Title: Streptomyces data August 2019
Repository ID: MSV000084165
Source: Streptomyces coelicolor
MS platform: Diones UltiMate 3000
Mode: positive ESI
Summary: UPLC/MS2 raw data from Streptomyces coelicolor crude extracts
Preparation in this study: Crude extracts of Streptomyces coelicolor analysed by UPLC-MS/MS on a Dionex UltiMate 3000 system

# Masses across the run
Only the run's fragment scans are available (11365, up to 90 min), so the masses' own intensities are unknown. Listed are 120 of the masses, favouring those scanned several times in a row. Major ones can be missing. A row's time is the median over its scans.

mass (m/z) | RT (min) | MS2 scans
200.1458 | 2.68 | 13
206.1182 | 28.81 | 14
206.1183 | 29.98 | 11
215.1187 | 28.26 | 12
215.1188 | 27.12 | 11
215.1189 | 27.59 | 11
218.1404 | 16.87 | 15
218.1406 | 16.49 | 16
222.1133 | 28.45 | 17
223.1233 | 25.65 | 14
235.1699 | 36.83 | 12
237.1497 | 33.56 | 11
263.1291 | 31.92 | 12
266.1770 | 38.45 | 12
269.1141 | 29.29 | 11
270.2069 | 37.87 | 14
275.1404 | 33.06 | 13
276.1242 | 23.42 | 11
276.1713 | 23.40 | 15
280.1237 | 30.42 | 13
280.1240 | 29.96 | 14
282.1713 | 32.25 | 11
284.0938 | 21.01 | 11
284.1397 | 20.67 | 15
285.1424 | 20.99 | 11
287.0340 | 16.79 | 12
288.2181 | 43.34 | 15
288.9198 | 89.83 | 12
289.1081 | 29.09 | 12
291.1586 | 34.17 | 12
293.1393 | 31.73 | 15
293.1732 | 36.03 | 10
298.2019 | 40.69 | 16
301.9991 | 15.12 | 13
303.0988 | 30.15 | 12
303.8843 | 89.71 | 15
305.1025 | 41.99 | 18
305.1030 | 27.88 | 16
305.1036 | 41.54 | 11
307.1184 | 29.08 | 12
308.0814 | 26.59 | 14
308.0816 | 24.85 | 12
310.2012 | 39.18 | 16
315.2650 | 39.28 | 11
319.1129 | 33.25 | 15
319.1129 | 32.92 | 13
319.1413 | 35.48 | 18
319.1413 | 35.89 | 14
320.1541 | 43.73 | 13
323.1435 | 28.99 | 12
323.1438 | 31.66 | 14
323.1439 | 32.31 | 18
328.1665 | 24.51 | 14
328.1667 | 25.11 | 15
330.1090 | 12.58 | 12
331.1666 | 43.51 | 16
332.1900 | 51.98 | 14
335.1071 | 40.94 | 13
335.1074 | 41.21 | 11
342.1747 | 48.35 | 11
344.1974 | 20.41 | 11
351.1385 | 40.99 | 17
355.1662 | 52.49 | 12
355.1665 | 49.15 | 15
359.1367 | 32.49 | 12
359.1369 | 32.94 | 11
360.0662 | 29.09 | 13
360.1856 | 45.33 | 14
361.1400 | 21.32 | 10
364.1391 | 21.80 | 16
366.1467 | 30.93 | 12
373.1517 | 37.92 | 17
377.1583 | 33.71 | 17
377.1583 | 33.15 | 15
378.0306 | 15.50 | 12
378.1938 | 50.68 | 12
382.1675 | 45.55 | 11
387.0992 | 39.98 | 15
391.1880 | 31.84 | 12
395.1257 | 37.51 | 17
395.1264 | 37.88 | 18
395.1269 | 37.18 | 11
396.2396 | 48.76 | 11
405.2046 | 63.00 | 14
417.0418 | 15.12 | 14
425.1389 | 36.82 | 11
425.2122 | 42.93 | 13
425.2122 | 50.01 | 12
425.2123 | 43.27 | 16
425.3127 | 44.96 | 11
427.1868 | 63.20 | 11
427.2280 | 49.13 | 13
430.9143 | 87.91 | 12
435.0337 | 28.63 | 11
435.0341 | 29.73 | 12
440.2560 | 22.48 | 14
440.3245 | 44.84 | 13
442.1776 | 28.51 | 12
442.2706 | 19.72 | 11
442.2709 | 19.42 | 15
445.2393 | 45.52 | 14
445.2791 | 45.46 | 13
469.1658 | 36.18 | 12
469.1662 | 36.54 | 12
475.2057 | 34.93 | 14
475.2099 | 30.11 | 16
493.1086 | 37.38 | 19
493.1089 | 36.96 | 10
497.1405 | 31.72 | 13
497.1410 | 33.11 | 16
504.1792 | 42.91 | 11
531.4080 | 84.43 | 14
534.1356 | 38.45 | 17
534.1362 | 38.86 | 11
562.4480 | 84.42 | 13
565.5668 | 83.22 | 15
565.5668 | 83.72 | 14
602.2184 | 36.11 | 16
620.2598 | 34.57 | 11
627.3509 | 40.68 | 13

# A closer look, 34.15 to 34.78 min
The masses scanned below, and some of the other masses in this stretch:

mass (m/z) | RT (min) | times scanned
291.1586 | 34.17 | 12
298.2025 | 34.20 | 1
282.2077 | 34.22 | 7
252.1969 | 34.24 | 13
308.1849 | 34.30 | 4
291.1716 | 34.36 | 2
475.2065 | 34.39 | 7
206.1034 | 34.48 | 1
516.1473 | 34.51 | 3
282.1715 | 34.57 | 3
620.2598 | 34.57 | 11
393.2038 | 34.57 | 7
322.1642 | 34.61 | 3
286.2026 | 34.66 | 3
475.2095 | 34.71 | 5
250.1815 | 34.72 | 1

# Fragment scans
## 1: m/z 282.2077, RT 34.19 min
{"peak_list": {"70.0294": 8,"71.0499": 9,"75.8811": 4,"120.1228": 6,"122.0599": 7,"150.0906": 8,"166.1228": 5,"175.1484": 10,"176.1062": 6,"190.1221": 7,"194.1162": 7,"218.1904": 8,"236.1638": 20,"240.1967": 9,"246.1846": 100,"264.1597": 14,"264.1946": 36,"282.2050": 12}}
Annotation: Ion C16H28NO3+, likely [M+H]+ of C16H27NO3; structure open. Estimated probability 0.87.
Assigned peaks:
70.0294 C3H4NO+
71.0499 C4H7O+
122.0599 C7H8NO+
150.0906 C9H12NO+
166.1228 C10H16NO+
175.1484 C13H19+
194.1162 C11H16NO2+ (loss of C5H12O)
218.1904 C15H24N+ (loss of CH2O2 + H2O)
236.1638 C14H22NO2+ (loss of C2H6O)
240.1967 C14H26NO2+ (loss of C2H2O)
246.1846 C16H24NO+ (loss of 2 H2O)
264.1946 C16H26NO2+ (loss of H2O)
282.2050 precursor

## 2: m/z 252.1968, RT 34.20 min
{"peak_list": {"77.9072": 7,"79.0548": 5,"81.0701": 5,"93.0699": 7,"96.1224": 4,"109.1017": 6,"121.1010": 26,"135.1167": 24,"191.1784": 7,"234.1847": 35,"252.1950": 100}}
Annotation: Composition C15H26NO2+; not identified further. Estimated probability 1.00.
Assigned peaks:
79.0548 C6H7+
81.0701 C6H9+
93.0699 C7H9+
109.1017 C8H13+
121.1010 C9H13+
135.1167 C10H15+
191.1784 C14H23+ (loss of CH3NO2)
234.1847 C15H24NO+ (loss of H2O)
252.1950 precursor

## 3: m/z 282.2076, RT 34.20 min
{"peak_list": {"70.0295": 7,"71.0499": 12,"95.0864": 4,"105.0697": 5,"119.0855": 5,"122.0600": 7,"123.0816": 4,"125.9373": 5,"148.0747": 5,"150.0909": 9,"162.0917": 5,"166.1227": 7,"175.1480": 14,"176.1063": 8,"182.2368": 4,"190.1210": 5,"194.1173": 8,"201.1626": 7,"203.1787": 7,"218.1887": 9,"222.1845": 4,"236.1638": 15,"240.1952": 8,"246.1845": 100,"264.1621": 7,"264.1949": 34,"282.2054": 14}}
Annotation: Ion C16H28NO3+, likely [M+H]+ of C16H27NO3; structure open. Estimated probability 0.85.
Assigned peaks:
70.0295 C3H4NO+
71.0499 C4H7O+
105.0697 C8H9+
119.0855 C9H11+
122.0600 C7H8NO+
123.0816 C8H11O+
148.0747 C9H10NO+
150.0909 C9H12NO+
166.1227 C10H16NO+
175.1480 C13H19+
194.1173 C11H16NO2+ (loss of C5H12O)
201.1626 C15H21+
203.1787 C15H23+ (loss of CH5NO3)
218.1887 C15H24N+ (loss of CH2O2 + H2O)
222.1845 C14H24NO+ (loss of C2H4O2)
236.1638 C14H22NO2+ (loss of C2H6O)
240.1952 C14H26NO2+ (loss of C2H2O)
246.1845 C16H24NO+ (loss of 2 H2O)
264.1949 C16H26NO2+ (loss of H2O)
282.2054 precursor

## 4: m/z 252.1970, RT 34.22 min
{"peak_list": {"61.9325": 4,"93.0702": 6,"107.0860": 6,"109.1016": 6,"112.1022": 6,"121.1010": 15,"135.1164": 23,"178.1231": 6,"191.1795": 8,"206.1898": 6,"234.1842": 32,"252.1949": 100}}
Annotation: Composition C15H26NO2+; not identified further. Estimated probability 1.00.
Assigned peaks:
93.0702 C7H9+
107.0860 C8H11+
109.1016 C8H13+
121.1010 C9H13+
135.1164 C10H15+
178.1231 C11H16NO+ (loss of C4H10O)
191.1795 C14H23+ (loss of CH3NO2)
206.1898 C14H24N+ (loss of CH2O2)
234.1842 C15H24NO+ (loss of H2O)
252.1949 precursor

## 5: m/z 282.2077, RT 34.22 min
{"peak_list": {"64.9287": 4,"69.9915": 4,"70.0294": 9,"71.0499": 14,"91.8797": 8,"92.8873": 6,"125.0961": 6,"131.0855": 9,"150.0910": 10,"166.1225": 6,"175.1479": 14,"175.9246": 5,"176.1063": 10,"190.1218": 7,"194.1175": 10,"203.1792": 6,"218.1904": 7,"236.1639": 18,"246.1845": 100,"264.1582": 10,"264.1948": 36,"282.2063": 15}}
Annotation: Ion C16H28NO3+, likely [M+H]+ of C16H27NO3; structure open. Estimated probability 0.86.
Assigned peaks:
69.9915 C2NO2+
70.0294 C3H4NO+
71.0499 C4H7O+
125.0961 C8H13O+
131.0855 C10H11+
150.0910 C9H12NO+
166.1225 C10H16NO+
175.1479 C13H19+
194.1175 C11H16NO2+ (loss of C5H12O)
203.1792 C15H23+ (loss of CH5NO3)
218.1904 C15H24N+ (loss of CH2O2 + H2O)
236.1639 C14H22NO2+ (loss of C2H6O)
246.1845 C16H24NO+ (loss of 2 H2O)
264.1948 C16H26NO2+ (loss of H2O)
282.2063 precursor

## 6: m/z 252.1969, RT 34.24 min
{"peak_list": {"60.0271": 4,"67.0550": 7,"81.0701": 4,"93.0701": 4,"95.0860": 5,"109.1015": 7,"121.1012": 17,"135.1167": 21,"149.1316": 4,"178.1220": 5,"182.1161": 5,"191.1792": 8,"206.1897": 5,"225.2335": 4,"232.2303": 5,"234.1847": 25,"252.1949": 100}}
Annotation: Composition C15H26NO2+; not identified further. Estimated probability 1.00.
Assigned peaks:
67.0550 C5H7+
81.0701 C6H9+
93.0701 C7H9+
95.0860 C7H11+
109.1015 C8H13+
121.1012 C9H13+
135.1167 C10H15+
149.1316 C11H17+
178.1220 C11H16NO+ (loss of C4H10O)
182.1161 C10H16NO2+ (loss of C5H10)
191.1792 C14H23+ (loss of CH3NO2)
206.1897 C14H24N+ (loss of CH2O2)
234.1847 C15H24NO+ (loss of H2O)
252.1949 precursor

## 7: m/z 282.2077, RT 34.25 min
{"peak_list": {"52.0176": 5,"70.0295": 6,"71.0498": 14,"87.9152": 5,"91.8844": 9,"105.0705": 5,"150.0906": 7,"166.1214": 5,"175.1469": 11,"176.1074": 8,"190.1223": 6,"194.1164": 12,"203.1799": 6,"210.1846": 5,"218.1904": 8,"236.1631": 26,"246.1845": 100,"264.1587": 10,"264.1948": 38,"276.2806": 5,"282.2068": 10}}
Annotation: Ion C16H28NO3+, likely [M+H]+ of C16H27NO3; structure open. Estimated probability 0.86.
Assigned peaks:
52.0176 C3H2N+
70.0295 C3H4NO+
71.0498 C4H7O+
105.0705 C8H9+
150.0906 C9H12NO+
166.1214 C10H16NO+
175.1469 C13H19+
194.1164 C11H16NO2+ (loss of C5H12O)
203.1799 C15H23+ (loss of CH5NO3)
210.1846 C13H24NO+ (loss of C3H4O2)
218.1904 C15H24N+ (loss of CH2O2 + H2O)
236.1631 C14H22NO2+ (loss of C2H6O)
246.1845 C16H24NO+ (loss of 2 H2O)
264.1948 C16H26NO2+ (loss of H2O)
282.2068 precursor

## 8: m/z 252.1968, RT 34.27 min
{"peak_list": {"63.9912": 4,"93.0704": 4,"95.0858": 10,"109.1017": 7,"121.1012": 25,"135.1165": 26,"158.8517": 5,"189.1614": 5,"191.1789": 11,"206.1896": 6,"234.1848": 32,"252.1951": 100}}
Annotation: Composition C15H26NO2+; not identified further. Estimated probability 1.00.
Assigned peaks:
93.0704 C7H9+
95.0858 C7H11+
109.1017 C8H13+
121.1012 C9H13+
135.1165 C10H15+
191.1789 C14H23+ (loss of CH3NO2)
206.1896 C14H24N+ (loss of CH2O2)
234.1848 C15H24NO+ (loss of H2O)
252.1951 precursor

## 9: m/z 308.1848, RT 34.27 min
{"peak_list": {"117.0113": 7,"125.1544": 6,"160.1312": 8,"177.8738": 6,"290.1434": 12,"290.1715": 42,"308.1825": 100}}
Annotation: Composition C15H27NNaO4+; not identified further. This ion alone may not settle the call. Estimated probability 0.94.
Assigned peaks:
290.1715 C15H25NNaO3+ (loss of H2O)
308.1825 precursor

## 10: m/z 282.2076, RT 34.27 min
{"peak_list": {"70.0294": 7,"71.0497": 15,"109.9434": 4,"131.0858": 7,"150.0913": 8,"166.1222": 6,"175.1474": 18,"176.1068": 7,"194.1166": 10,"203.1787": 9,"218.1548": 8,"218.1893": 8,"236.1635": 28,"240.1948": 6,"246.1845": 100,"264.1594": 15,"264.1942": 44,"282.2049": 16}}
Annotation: Ion C16H28NO3+, likely [M+H]+ of C16H27NO3; structure open. Estimated probability 0.87.
Assigned peaks:
70.0294 C3H4NO+
71.0497 C4H7O+
131.0858 C10H11+
150.0913 C9H12NO+
166.1222 C10H16NO+
175.1474 C13H19+
194.1166 C11H16NO2+ (loss of C5H12O)
203.1787 C15H23+ (loss of CH5NO3)
218.1548 C14H20NO+
218.1893 C15H24N+ (loss of CH2O2 + H2O)
236.1635 C14H22NO2+ (loss of C2H6O)
240.1948 C14H26NO2+ (loss of C2H2O)
246.1845 C16H24NO+ (loss of 2 H2O)
264.1942 C16H26NO2+ (loss of H2O)
282.2049 precursor

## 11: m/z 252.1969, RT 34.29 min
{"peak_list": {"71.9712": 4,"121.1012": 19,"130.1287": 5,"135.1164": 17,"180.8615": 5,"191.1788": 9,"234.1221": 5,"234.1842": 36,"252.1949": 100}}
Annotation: Composition C15H26NO2+; not identified further. Estimated probability 1.00.
Assigned peaks:
121.1012 C9H13+
135.1164 C10H15+
191.1788 C14H23+ (loss of CH3NO2)
234.1842 C15H24NO+ (loss of H2O)
252.1949 precursor

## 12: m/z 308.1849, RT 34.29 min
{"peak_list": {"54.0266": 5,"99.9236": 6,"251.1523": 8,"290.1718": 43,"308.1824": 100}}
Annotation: Composition C15H27NNaO4+; not identified further. This ion alone may not settle the call. Estimated probability 0.91.
Assigned peaks:
290.1718 C15H25NNaO3+ (loss of H2O)
308.1824 precursor

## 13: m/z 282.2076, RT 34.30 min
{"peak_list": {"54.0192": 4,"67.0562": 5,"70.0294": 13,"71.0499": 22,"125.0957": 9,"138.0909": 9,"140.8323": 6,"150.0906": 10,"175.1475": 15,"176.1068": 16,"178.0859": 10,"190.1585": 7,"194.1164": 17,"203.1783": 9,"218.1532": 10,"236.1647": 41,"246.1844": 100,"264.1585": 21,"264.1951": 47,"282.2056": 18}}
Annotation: Ion C16H28NO3+, likely [M+H]+ of C16H27NO3; structure open. Estimated probability 0.85.
Assigned peaks:
70.0294 C3H4NO+
71.0499 C4H7O+
125.0957 C8H13O+
138.0909 C8H12NO+
150.0906 C9H12NO+
175.1475 C13H19+
190.1585 C13H20N+ (loss of C3H8O3)
194.1164 C11H16NO2+ (loss of C5H12O)
203.1783 C15H23+ (loss of CH5NO3)
218.1532 C14H20NO+
236.1647 C14H22NO2+ (loss of C2H6O)
246.1844 C16H24NO+ (loss of 2 H2O)
264.1951 C16H26NO2+ (loss of H2O)
282.2056 precursor

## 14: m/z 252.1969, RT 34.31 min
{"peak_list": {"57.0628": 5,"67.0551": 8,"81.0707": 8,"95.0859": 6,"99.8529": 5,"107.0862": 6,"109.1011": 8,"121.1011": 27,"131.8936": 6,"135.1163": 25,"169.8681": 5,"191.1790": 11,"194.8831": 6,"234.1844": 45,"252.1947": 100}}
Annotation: Composition C15H26NO2+; not identified further. Estimated probability 1.00.
Assigned peaks:
67.0551 C5H7+
81.0707 C6H9+
95.0859 C7H11+
107.0862 C8H11+
109.1011 C8H13+
121.1011 C9H13+
135.1163 C10H15+
191.1790 C14H23+ (loss of CH3NO2)
234.1844 C15H24NO+ (loss of H2O)
252.1947 precursor

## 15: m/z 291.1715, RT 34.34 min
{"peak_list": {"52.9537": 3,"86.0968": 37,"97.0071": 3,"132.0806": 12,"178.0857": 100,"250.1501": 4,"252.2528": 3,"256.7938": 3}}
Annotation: Ion C16H23N2O3+, likely [M+H]+ of C16H22N2O3; structure open. Estimated probability 0.97.
Assigned peaks:
86.0968 C5H12N+
132.0806 C9H10N+
178.0857 C10H12NO2+
Candidates for C16H22N2O3 [M+H]+, with the chance of each:
CCC(C)C(N)C(=O)N1Cc2ccccc2CC1C(=O)O, p=0.17
CC(C)CC(N)C(=O)N1Cc2ccccc2CC1C(=O)O, p=0.12
other, p=0.71

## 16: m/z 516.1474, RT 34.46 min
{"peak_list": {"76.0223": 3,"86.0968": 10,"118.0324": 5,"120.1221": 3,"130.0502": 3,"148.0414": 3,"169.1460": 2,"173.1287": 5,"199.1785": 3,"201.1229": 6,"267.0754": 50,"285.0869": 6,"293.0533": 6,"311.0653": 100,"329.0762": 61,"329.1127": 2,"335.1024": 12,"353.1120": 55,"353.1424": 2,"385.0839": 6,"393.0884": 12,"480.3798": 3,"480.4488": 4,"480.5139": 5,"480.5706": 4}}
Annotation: Ion formula probably C24H26N3O8S+. Estimated probability 0.83.
Assigned peaks:
86.0968 C5H12N+
118.0324 C4H8NOS+
173.1287 C8H17N2O2+
201.1229 C9H17N2O3+
267.0754 C15H11N2O3+
285.0869 C15H13N2O4+
293.0533 C16H9N2O4+
311.0653 C16H11N2O5+
329.0762 C16H13N2O6+
393.0884 C21H17N2O4S+

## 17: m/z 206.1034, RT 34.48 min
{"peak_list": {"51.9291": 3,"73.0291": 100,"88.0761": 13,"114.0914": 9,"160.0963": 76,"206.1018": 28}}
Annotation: Ion C8H16NO5+, likely [M+H]+ of C8H15NO5; structure open. Estimated probability 0.89. Class: Carboxylic acids and derivatives.
Assigned peaks:
73.0291 C3H5O2+
88.0761 C4H10NO+
114.0914 C6H12NO+ (loss of C2H4O4)
160.0963 C7H14NO3+ (loss of CH2O2)
206.1018 precursor
Candidates for C8H15NO5 [M+H]+, with the chance of each:
O=COCCN(CCO)CCOC=O (in silico), p=0.12
other, p=0.88

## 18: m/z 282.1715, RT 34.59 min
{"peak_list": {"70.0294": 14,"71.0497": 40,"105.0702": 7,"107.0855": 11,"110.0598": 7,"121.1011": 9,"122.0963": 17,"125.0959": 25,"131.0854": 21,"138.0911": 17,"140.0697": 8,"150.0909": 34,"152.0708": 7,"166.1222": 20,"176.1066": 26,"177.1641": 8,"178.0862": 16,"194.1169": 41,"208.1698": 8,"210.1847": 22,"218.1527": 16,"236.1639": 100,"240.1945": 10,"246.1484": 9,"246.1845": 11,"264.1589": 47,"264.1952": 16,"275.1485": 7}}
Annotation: Ion C15H24NO4+, likely [M+H]+ of C15H23NO4; structure open. Estimated probability 0.95.
Assigned peaks:
70.0294 C3H4NO+
71.0497 C4H7O+
105.0702 C8H9+
107.0855 C8H11+
110.0598 C6H8NO+
121.1011 C9H13+
122.0963 C8H12N+
125.0959 C8H13O+
131.0854 C10H11+
138.0911 C8H12NO+
140.0697 C7H10NO2+
150.0909 C9H12NO+
152.0708 C8H10NO2+
166.1222 C10H16NO+
176.1066 C11H14NO+
177.1641 C13H21+
178.0862 C10H12NO2+
194.1169 C11H16NO2+ (loss of C4H8O2)
208.1698 C13H22NO+ (loss of C2H2O3)
210.1847 C13H24NO+ (loss of C2O3)
218.1527 C14H20NO+ (loss of CH2O2 + H2O)
236.1639 C14H22NO2+ (loss of CH2O2)
246.1484 C15H20NO2+ (loss of 2 H2O)
264.1589 C15H22NO3+ (loss of H2O)

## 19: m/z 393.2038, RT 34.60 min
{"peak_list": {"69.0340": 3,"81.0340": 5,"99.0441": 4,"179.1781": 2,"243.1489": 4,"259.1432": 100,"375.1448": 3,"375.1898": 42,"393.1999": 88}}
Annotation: Ion C20H29N2O6+, likely [M+H]+ of C20H28N2O6; structure open. Estimated probability 0.99.
Assigned peaks:
81.0340 C5H5O+
243.1489 C15H19N2O+
259.1432 C15H19N2O2+
375.1898 C20H27N2O5+ (loss of H2O)
393.1999 precursor
Candidates for C20H28N2O6 [M+H]+, with the chance of each:
Hunanamycin A, Cc1cc2c3c(c1C)C(C)(C)CCn3c(=O)c(=O)n2CC(O)C(O)C(O)CO, p=0.49
Cc1cc2nc(OCC(O)C(O)C(O)CO)c(=O)n3c2c(c1C)C(C)(C)CC3, p=0.17
other, p=0.34

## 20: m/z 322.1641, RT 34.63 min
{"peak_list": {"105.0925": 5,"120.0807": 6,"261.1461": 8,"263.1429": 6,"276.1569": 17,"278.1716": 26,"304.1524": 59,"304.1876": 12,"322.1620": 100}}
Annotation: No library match. Formula candidates: C15H25NNaO5+ 0.22. Neutral losses: H2O to 304.1524, CO2 to 278.1716, CH2O2 to 276.1569. Low-mass fragments fit 120.0807 C8H10N+.

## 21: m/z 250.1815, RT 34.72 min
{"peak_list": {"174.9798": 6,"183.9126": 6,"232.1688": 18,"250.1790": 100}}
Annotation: Ion C15H24NO2+, likely [M+H]+ of C15H23NO2; structure open. Estimated probability 0.82.
Assigned peaks:
232.1688 C15H22NO+ (loss of H2O)
250.1790 precursor

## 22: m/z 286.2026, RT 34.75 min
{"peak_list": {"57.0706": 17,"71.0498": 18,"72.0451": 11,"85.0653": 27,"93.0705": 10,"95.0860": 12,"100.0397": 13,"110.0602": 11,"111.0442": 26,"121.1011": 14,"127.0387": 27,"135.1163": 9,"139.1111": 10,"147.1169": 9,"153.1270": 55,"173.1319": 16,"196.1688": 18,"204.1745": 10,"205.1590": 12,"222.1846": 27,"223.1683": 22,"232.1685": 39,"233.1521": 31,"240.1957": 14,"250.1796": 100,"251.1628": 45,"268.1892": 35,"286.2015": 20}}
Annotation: Composition C15H28NO4+; not identified further. Estimated probability 0.99.
Assigned peaks:
57.0706 C4H9+
71.0498 C4H7O+
72.0451 C3H6NO+
85.0653 C5H9O+
93.0705 C7H9+
95.0860 C7H11+
100.0397 C4H6NO2+
110.0602 C6H8NO+
111.0442 C6H7O2+
121.1011 C9H13+
127.0387 C6H7O3+
135.1163 C10H15+
139.1111 C9H15O+
147.1169 C11H15+
153.1270 C10H17O+
173.1319 C13H17+
196.1688 C12H22NO+ (loss of C3H6O3)
204.1745 C14H22N+
205.1590 C14H21O+
222.1846 C14H24NO+ (loss of CH2O2 + H2O)
223.1683 C14H23O2+ (loss of CH5NO2)
232.1685 C15H22NO+ (loss of 3 H2O)
233.1521 C15H21O2+ (loss of 2 H2O + NH3)
240.1957 C14H26NO2+ (loss of CH2O2)
250.1796 C15H24NO2+ (loss of 2 H2O)
251.1628 C15H23O3+ (loss of H2O + NH3)
268.1892 C15H26NO3+ (loss of H2O)
286.2015 precursor

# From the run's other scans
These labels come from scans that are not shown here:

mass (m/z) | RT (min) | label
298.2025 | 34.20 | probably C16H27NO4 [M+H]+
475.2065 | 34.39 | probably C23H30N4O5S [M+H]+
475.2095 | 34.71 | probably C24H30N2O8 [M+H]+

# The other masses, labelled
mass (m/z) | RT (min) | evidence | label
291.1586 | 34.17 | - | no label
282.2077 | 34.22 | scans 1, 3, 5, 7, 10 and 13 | probably C16H27NO3 [M+H]+
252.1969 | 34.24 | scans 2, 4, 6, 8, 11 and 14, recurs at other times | C15H26NO2+ (perhaps background, or a peak's tail)
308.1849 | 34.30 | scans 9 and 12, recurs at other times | probably C15H27NNaO4+ (perhaps background, or a peak's tail)
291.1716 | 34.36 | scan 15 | probably C16H22N2O3 [M+H]+
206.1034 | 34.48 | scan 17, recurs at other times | probably C8H15NO5 [M+H]+ (perhaps background, or a peak's tail)
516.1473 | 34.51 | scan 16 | tentatively C24H26N3O8S+
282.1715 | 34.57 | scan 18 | probably C15H23NO4 [M+H]+
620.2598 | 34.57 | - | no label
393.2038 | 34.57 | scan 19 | probably C20H28N2O6 [M+H]+
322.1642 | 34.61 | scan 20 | no label
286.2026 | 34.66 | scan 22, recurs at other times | C15H28NO4+ (perhaps background, or a peak's tail)
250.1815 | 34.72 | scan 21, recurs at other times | probably C15H23NO2 [M+H]+ (perhaps background, or a peak's tail)